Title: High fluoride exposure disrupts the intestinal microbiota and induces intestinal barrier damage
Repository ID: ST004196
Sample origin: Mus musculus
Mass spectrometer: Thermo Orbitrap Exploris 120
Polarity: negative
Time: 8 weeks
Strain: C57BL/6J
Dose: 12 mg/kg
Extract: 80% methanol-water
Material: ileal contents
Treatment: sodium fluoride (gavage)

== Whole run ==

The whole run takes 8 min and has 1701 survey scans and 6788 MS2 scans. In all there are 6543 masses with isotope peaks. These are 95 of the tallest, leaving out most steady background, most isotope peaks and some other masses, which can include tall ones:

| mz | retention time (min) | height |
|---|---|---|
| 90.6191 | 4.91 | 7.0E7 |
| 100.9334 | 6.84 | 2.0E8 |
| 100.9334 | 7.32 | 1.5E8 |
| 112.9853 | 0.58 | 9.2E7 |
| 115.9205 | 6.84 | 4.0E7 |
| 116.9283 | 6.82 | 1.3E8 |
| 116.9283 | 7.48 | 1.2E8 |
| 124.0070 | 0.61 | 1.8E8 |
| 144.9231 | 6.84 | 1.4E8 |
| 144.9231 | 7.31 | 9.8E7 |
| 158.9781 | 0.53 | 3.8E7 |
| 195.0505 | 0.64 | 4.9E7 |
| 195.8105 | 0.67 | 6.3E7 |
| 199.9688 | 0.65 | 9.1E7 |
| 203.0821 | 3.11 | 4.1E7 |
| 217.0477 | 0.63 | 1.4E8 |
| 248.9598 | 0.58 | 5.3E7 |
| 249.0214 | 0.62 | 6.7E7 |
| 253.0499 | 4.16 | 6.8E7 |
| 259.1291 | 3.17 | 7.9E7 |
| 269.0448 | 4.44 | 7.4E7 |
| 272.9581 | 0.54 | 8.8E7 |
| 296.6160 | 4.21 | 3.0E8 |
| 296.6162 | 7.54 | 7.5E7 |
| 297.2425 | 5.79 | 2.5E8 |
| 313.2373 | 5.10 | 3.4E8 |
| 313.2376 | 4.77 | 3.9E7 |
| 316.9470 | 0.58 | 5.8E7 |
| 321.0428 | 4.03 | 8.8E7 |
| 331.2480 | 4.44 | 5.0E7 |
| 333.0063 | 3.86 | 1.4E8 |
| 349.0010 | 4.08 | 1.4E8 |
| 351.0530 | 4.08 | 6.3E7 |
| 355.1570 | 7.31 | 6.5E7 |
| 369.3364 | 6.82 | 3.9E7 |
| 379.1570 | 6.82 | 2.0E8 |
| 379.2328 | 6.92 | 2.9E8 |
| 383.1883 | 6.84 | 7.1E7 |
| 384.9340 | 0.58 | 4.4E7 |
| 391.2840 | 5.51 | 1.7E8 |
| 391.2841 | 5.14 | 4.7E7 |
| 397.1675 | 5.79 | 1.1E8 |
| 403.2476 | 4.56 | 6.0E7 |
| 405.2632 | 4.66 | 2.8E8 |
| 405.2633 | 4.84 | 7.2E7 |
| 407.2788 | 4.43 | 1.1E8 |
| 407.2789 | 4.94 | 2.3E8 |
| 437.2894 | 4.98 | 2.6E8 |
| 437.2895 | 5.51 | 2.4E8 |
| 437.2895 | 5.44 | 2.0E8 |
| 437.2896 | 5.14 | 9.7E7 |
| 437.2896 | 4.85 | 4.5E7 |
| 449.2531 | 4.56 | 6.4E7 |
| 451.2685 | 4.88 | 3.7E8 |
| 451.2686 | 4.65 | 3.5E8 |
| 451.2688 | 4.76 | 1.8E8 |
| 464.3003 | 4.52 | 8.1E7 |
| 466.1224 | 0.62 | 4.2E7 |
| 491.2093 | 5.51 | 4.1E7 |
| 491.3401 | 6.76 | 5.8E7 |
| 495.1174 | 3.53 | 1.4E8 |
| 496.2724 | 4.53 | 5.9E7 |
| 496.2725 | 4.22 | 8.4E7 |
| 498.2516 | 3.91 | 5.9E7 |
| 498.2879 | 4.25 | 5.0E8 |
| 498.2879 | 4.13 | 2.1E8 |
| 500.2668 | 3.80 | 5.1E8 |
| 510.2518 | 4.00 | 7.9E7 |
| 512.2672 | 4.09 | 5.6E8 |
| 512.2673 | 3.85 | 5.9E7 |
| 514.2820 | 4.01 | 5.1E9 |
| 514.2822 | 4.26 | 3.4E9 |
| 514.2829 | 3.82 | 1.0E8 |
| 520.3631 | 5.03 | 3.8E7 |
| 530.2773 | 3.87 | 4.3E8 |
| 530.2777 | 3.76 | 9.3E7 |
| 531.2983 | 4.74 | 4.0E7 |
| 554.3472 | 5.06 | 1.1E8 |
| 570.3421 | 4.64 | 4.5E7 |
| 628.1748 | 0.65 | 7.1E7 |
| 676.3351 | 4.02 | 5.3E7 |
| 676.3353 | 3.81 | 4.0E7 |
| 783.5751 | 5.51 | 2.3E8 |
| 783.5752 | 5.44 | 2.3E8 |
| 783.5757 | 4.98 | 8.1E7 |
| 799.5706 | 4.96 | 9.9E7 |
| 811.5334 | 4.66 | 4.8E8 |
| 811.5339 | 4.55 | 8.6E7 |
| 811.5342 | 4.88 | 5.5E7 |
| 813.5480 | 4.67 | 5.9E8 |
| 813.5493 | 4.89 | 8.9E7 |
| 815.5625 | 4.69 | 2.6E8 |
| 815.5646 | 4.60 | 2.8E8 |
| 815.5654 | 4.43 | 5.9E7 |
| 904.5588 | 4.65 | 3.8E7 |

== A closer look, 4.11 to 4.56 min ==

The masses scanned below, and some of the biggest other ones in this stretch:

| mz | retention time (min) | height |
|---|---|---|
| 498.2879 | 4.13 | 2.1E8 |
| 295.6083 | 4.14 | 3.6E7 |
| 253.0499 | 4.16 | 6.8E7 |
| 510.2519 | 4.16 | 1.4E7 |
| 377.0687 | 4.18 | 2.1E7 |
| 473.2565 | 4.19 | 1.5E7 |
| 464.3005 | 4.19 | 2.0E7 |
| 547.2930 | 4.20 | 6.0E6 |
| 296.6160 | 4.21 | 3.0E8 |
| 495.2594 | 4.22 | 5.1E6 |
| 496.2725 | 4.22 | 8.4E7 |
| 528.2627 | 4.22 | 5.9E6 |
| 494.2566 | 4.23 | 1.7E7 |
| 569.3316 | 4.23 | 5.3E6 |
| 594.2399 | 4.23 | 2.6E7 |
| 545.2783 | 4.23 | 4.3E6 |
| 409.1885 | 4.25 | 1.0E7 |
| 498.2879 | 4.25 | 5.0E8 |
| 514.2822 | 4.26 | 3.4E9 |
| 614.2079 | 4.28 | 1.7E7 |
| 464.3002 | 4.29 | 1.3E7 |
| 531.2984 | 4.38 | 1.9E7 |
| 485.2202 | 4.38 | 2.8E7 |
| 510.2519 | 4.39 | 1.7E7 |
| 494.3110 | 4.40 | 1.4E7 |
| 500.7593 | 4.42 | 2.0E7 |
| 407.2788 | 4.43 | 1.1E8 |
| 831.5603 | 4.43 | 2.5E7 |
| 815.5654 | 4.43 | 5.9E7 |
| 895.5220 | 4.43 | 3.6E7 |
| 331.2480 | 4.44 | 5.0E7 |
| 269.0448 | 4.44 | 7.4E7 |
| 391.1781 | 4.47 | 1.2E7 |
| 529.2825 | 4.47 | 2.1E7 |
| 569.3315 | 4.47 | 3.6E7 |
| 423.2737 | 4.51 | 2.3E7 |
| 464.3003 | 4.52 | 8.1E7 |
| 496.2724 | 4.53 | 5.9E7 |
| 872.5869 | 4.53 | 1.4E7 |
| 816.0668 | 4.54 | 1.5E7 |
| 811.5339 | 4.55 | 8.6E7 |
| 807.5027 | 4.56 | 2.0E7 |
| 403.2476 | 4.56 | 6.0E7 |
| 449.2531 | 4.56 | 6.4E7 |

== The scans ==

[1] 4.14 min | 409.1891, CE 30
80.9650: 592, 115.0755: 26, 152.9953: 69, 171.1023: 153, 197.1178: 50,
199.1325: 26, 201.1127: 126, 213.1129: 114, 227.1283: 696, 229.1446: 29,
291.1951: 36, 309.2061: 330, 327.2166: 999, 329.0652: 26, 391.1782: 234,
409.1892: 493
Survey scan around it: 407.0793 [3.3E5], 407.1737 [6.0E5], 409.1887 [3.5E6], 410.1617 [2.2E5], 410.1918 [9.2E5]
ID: C18H33O8S-; most likely C18H34O8S as [M-H]-. No structure assigned. Likely class: Fatty Acyls.
Candidates for C18H34O8S [M-H]-, with the chance of each: CCCCCC(O)C(CC(=O)C(O)CCCCCCCC(=O)O)S(=O)(=O)O (in silico) 0.13; CCCCCC1OC1CC(O)C(CCCCCCCC(=O)OO)S(=O)(=O)O 0.04; something else 0.83
Peaks: 80.9650 = HO3S-; 171.1023 = C9H15O3-; 197.1178 = C11H17O3-; 201.1127 = C10H17O4-; 213.1129 = C11H17O4-; 227.1283 = C12H19O4-; 309.2061 = C18H29O4-; 327.2166 = C18H31O5- (loss of H2O3S); 391.1782 = C18H31O7S- (loss of H2O); 409.1892 = C18H33O8S- precursor

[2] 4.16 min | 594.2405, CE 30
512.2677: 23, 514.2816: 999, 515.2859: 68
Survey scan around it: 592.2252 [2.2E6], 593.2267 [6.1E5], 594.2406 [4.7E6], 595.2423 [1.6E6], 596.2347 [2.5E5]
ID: C26H44NO10S2-; most likely C26H45NO10S2 as [M-H]-. No structure assigned.

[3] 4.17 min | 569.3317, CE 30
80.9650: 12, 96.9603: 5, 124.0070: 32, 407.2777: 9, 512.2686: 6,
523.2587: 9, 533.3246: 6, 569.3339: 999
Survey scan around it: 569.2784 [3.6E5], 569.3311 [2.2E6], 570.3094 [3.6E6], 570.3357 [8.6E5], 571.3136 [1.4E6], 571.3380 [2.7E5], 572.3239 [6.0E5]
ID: Ion formula probably C30H49O10-. This scan alone may not settle the call.

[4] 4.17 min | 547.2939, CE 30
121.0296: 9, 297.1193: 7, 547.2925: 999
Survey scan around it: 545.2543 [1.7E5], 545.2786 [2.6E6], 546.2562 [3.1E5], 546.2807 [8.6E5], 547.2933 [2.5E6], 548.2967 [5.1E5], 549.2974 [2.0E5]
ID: Ion formula probably C27H49O7P2-.
Peaks: 121.0296 = C7H5O2-; 547.2925 = C27H49O7P2- precursor

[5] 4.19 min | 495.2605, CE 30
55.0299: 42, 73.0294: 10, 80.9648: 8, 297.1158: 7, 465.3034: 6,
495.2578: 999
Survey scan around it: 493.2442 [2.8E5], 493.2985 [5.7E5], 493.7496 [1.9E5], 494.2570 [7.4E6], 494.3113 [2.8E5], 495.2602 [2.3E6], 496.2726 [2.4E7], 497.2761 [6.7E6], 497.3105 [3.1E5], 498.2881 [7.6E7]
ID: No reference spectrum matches. No confident formula.

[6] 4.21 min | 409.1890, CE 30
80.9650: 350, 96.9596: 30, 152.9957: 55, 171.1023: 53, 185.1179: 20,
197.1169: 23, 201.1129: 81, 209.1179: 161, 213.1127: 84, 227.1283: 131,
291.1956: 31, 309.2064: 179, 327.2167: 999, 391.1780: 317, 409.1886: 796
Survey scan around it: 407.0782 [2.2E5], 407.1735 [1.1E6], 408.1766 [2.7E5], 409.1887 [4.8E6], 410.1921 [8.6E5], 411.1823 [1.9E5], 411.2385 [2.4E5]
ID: Composition C18H33O8S-; not identified further.
Peaks: 80.9650 = HO3S-; 171.1023 = C9H15O3-; 201.1129 = C10H17O4-; 209.1179 = C12H17O3-; 213.1127 = C11H17O4-; 227.1283 = C12H19O4-; 309.2064 = C18H29O4-; 327.2167 = C18H31O5- (loss of H2O3S); 391.1780 = C18H31O7S- (loss of H2O); 409.1886 = C18H33O8S- precursor

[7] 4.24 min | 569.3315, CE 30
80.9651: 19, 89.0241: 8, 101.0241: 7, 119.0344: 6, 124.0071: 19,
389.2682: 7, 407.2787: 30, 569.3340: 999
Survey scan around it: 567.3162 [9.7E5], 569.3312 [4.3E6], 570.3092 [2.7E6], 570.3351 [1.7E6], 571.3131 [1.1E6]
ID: C30H49O10-; most likely C30H50O10 as [M-H]-. No structure assigned.
Candidates for C30H50O10 [M-H]-, with the chance of each: CC(CCC(=O)O)C1CCC2C3C(O)C(O)C4CC(OC5OC(CO)C(O)C(O)C5O)CCC4(C)C3CCC12C 0.20; CCCCC(CCCCCCCCCCCCC(=O)c1c(O)cc(O)cc1O)OC1OC(CO)C(O)C(O)C1O 0.03; something else 0.77
Peaks: 89.0241 = C3H5O3-; 101.0241 = C4H5O3-; 119.0344 = C4H7O4-; 389.2682 = C24H37O4-; 407.2787 = C24H39O5-; 569.3340 = C30H49O10- precursor

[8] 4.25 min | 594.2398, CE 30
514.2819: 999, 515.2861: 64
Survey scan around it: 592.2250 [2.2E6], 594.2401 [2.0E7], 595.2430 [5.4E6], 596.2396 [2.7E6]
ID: C26H44NO10S2-; most likely C26H45NO10S2 as [M-H]-. No structure assigned. Likely class: Steroids and steroid derivatives.
Candidates for C26H45NO10S2 [M-H]-, with the chance of each: CC(CCC(=O)NCCS(=O)(=O)O)C1CCC2C3C(OS(=O)(=O)O)CC4CC(O)CCC4(C)C3CC(O)C12C 0.12; CC(CCC(=O)NCCS(=O)(=O)O)C1CCC2C3C(OS(=O)(=O)O)C(O)C4CC(O)CCC4(C)C3CCC12C 0.10; 3-Sulfocholyltaurine, CC(CCC(=O)NCCS(=O)(=O)O)C1CCC2C3C(O)CC4CC(OS(=O)(=O)O)CCC4(C)C3CC(O)C12C 0.10; something else 0.68
Peaks: 514.2819 = C26H44NO7S- (loss of SO3)

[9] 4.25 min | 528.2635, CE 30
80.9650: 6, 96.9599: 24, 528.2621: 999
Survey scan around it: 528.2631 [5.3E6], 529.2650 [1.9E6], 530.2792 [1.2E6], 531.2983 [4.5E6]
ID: C26H42NO8S-; most likely C26H43NO8S as [M-H]-. No structure assigned. Likely class: Steroids and steroid derivatives. This scan alone may not settle the call.
Candidates for C26H43NO8S [M-H]-, with the chance of each: CC(C=CC(=O)NCCS(=O)(=O)O)C1CCC2C3C(O)C(O)C4CC(O)CCC4(C)C3CC(O)C12C 0.26; CC(CCC(=O)NCCS(=O)(=O)O)C1CCC2C3C(O)C(O)C4CC(=O)CCC4(C)C3CC(O)C12C 0.03; something else 0.71
Peaks: 80.9650 = HO3S-; 96.9599 = HO4S-; 528.2621 = C26H42NO8S- precursor

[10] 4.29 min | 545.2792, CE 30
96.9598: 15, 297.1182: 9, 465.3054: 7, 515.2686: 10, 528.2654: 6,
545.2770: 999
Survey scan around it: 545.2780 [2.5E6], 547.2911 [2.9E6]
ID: C27H45O9S-; most likely C27H46O9S as [M-H]-. No structure assigned. This scan alone may not settle the call.
Candidates for C27H46O9S [M-H]-, with the chance of each: COC1OC(OC)C(O)(CCC2C(=COS(=O)(=O)O)CCC3C2(C)CCC2C(C)(C)CCCC23C)C1O 0.12; something else 0.88
Peaks: 96.9598 = HO4S-; 297.1182 = C11H21O9-; 515.2686 = C26H43O8S- (loss of CH2O); 545.2770 = C27H45O9S- precursor

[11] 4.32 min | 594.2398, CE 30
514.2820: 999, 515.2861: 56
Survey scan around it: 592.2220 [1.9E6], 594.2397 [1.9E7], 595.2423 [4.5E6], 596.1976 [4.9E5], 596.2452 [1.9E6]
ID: C26H44NO10S2-; most likely C26H45NO10S2 as [M-H]-. No structure assigned. Likely class: Steroids and steroid derivatives.
Candidates for C26H45NO10S2 [M-H]-, with the chance of each: CC(CCC(=O)NCCS(=O)(=O)O)C1CCC2C3C(OS(=O)(=O)O)CC4CC(O)CCC4(C)C3CC(O)C12C 0.12; CC(CCC(=O)NCCS(=O)(=O)O)C1CCC2C3C(OS(=O)(=O)O)C(O)C4CC(O)CCC4(C)C3CCC12C 0.10; 3-Sulfocholyltaurine, CC(CCC(=O)NCCS(=O)(=O)O)C1CCC2C3C(O)CC4CC(OS(=O)(=O)O)CCC4(C)C3CC(O)C12C 0.10; something else 0.68
Peaks: 514.2820 = C26H44NO7S- (loss of SO3)

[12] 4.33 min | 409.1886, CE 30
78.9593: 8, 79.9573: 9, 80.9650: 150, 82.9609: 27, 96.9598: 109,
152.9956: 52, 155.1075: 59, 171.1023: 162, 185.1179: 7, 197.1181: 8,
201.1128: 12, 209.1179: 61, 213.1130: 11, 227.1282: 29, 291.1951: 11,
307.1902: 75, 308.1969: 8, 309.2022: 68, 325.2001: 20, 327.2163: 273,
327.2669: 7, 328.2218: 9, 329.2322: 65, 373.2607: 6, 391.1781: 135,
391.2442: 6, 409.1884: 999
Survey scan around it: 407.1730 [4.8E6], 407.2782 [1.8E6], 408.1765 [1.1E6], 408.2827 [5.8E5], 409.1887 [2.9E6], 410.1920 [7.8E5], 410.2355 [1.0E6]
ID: C18H33O8S-; most likely C18H34O8S as [M-H]-. No structure assigned. Likely class: Fatty Acyls.
Peaks: 80.9650 = HO3S-; 96.9598 = HO4S-; 155.1075 = C9H15O2-; 171.1023 = C9H15O3-; 201.1128 = C10H17O4-; 209.1179 = C12H17O3-; 213.1130 = C11H17O4-; 227.1282 = C12H19O4-; 307.1902 = C18H27O4-; 327.2163 = C18H31O5- (loss of H2O3S); 329.2322 = C18H33O5- (loss of SO3); 391.1781 = C18H31O7S- (loss of H2O); 409.1884 = C18H33O8S- precursor

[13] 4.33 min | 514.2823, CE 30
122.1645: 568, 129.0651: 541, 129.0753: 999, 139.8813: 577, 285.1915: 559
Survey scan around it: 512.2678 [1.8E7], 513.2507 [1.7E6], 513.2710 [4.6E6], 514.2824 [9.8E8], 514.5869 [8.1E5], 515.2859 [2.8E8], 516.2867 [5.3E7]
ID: Ion formula probably C26H44NO7S-. This scan alone may not settle the call.

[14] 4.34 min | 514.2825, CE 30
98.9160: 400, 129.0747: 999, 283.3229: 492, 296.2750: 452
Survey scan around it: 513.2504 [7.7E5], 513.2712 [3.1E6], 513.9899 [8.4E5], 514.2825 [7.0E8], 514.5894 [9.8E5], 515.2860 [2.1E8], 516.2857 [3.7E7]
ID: Ion formula probably C26H44NO7S-. This scan alone may not settle the call.

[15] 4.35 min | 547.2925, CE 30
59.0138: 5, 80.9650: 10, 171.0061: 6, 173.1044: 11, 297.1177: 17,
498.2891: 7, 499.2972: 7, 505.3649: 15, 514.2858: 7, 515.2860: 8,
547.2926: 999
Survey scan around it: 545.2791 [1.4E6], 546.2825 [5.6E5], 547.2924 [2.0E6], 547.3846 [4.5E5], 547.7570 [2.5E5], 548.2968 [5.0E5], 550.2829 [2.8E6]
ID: Ion formula probably C27H49O7P2-. This scan alone may not settle the call.

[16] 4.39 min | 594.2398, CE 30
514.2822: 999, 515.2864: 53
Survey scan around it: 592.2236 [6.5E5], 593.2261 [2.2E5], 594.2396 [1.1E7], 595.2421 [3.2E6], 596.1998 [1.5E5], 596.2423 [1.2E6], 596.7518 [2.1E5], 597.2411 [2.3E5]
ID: C26H44NO10S2-; most likely C26H45NO10S2 as [M-H]-. No structure assigned. Likely class: Steroids and steroid derivatives.
Candidates for C26H45NO10S2 [M-H]-, with the chance of each: CC(CCC(=O)NCCS(=O)(=O)O)C1CCC2C3C(OS(=O)(=O)O)CC4CC(O)CCC4(C)C3CC(O)C12C 0.12; CC(CCC(=O)NCCS(=O)(=O)O)C1CCC2C3C(OS(=O)(=O)O)C(O)C4CC(O)CCC4(C)C3CCC12C 0.10; 3-Sulfocholyltaurine, CC(CCC(=O)NCCS(=O)(=O)O)C1CCC2C3C(O)CC4CC(OS(=O)(=O)O)CCC4(C)C3CC(O)C12C 0.10; something else 0.68
Peaks: 514.2822 = C26H44NO7S- (loss of SO3)

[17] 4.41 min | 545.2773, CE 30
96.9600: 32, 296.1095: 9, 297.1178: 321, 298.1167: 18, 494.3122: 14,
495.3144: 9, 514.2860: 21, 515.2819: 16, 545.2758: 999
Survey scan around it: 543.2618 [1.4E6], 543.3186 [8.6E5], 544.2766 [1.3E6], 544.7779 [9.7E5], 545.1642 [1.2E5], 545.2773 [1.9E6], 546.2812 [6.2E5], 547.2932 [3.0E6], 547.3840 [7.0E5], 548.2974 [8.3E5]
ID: C27H45O9S-; most likely C27H46O9S as [M-H]-. No structure assigned. This scan alone may not settle the call.
Candidates for C27H46O9S [M-H]-, with the chance of each: COC1OC(OC)C(O)(CCC2C(=COS(=O)(=O)O)CCC3C2(C)CCC2C(C)(C)CCCC23C)C1O 0.14; something else 0.86
Peaks: 96.9600 = HO4S-; 297.1178 = C11H21O9-; 545.2758 = C27H45O9S- precursor

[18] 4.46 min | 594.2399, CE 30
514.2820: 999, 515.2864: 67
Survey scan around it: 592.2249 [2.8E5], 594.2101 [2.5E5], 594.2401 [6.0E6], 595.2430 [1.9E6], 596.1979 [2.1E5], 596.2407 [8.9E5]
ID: C26H44NO10S2-; most likely C26H45NO10S2 as [M-H]-. No structure assigned. Likely class: Steroids and steroid derivatives.
Candidates for C26H45NO10S2 [M-H]-, with the chance of each: CC(CCC(=O)NCCS(=O)(=O)O)C1CCC2C3C(OS(=O)(=O)O)CC4CC(O)CCC4(C)C3CC(O)C12C 0.12; CC(CCC(=O)NCCS(=O)(=O)O)C1CCC2C3C(OS(=O)(=O)O)C(O)C4CC(O)CCC4(C)C3CCC12C 0.10; 3-Sulfocholyltaurine, CC(CCC(=O)NCCS(=O)(=O)O)C1CCC2C3C(O)CC4CC(OS(=O)(=O)O)CCC4(C)C3CC(O)C12C 0.10; something else 0.68
Peaks: 514.2820 = C26H44NO7S- (loss of SO3)

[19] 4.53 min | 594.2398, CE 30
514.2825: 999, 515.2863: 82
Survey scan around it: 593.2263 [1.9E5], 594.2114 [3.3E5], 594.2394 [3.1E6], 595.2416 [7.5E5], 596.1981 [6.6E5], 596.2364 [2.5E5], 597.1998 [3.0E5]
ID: Ion formula probably C26H44NO10S2-. Likely class: Steroids and steroid derivatives.
Peaks: 514.2825 = C26H44NO7S- (loss of SO3)

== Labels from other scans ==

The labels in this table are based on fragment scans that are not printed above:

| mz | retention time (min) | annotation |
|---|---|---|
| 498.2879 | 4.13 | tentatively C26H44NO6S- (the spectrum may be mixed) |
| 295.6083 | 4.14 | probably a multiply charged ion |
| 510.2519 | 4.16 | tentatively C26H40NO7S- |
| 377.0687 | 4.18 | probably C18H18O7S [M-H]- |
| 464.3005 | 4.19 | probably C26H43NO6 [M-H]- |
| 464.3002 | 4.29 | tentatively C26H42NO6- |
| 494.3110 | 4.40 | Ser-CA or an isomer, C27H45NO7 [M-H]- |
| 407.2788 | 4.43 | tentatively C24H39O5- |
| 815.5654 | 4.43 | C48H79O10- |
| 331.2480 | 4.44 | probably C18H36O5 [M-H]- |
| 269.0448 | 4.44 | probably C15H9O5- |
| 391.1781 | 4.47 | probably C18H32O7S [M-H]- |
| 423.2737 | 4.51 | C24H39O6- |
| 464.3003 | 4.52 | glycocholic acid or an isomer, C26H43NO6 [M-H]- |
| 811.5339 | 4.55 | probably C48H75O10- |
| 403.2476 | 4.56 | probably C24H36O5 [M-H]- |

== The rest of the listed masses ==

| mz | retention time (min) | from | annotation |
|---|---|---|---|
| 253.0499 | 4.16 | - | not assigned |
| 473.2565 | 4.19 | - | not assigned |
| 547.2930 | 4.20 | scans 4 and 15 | tentatively C27H49O7P2- |
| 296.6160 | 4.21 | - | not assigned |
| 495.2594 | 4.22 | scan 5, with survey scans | probably an isotope peak of 494.2566 |
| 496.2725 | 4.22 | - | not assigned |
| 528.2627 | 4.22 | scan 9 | probably C26H43NO8S [M-H]- |
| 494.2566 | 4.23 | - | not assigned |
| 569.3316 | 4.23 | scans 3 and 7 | probably C30H50O10 [M-H]- |
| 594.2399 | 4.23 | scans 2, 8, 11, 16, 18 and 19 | probably C26H45NO10S2 [M-H]- |
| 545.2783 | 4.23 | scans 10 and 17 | probably C27H46O9S [M-H]- |
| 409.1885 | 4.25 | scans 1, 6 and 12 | probably C18H34O8S [M-H]- |
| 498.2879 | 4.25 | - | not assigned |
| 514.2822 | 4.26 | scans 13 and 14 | tentatively C26H44NO7S- |
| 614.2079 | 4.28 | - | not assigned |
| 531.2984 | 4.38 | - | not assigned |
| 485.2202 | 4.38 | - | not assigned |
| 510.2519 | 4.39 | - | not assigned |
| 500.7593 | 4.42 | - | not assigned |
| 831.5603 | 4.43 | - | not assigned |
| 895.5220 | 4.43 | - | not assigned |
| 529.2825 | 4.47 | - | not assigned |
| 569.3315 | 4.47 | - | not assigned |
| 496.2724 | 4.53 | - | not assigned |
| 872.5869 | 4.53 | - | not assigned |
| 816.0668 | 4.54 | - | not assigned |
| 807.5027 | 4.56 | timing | probably [2M-H]- of the molecule that gives 403.2476 (C24H36O5) |
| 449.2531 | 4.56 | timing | probably [M+HCOO]- of the molecule that gives 403.2476 (C24H36O5) |

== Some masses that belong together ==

- At 4.56 min, 3 masses probably come from one molecule, C24H36O5: 403.2476 [M-H]-, 449.2531 [M+HCOO]- and 807.5027 [2M-H]-.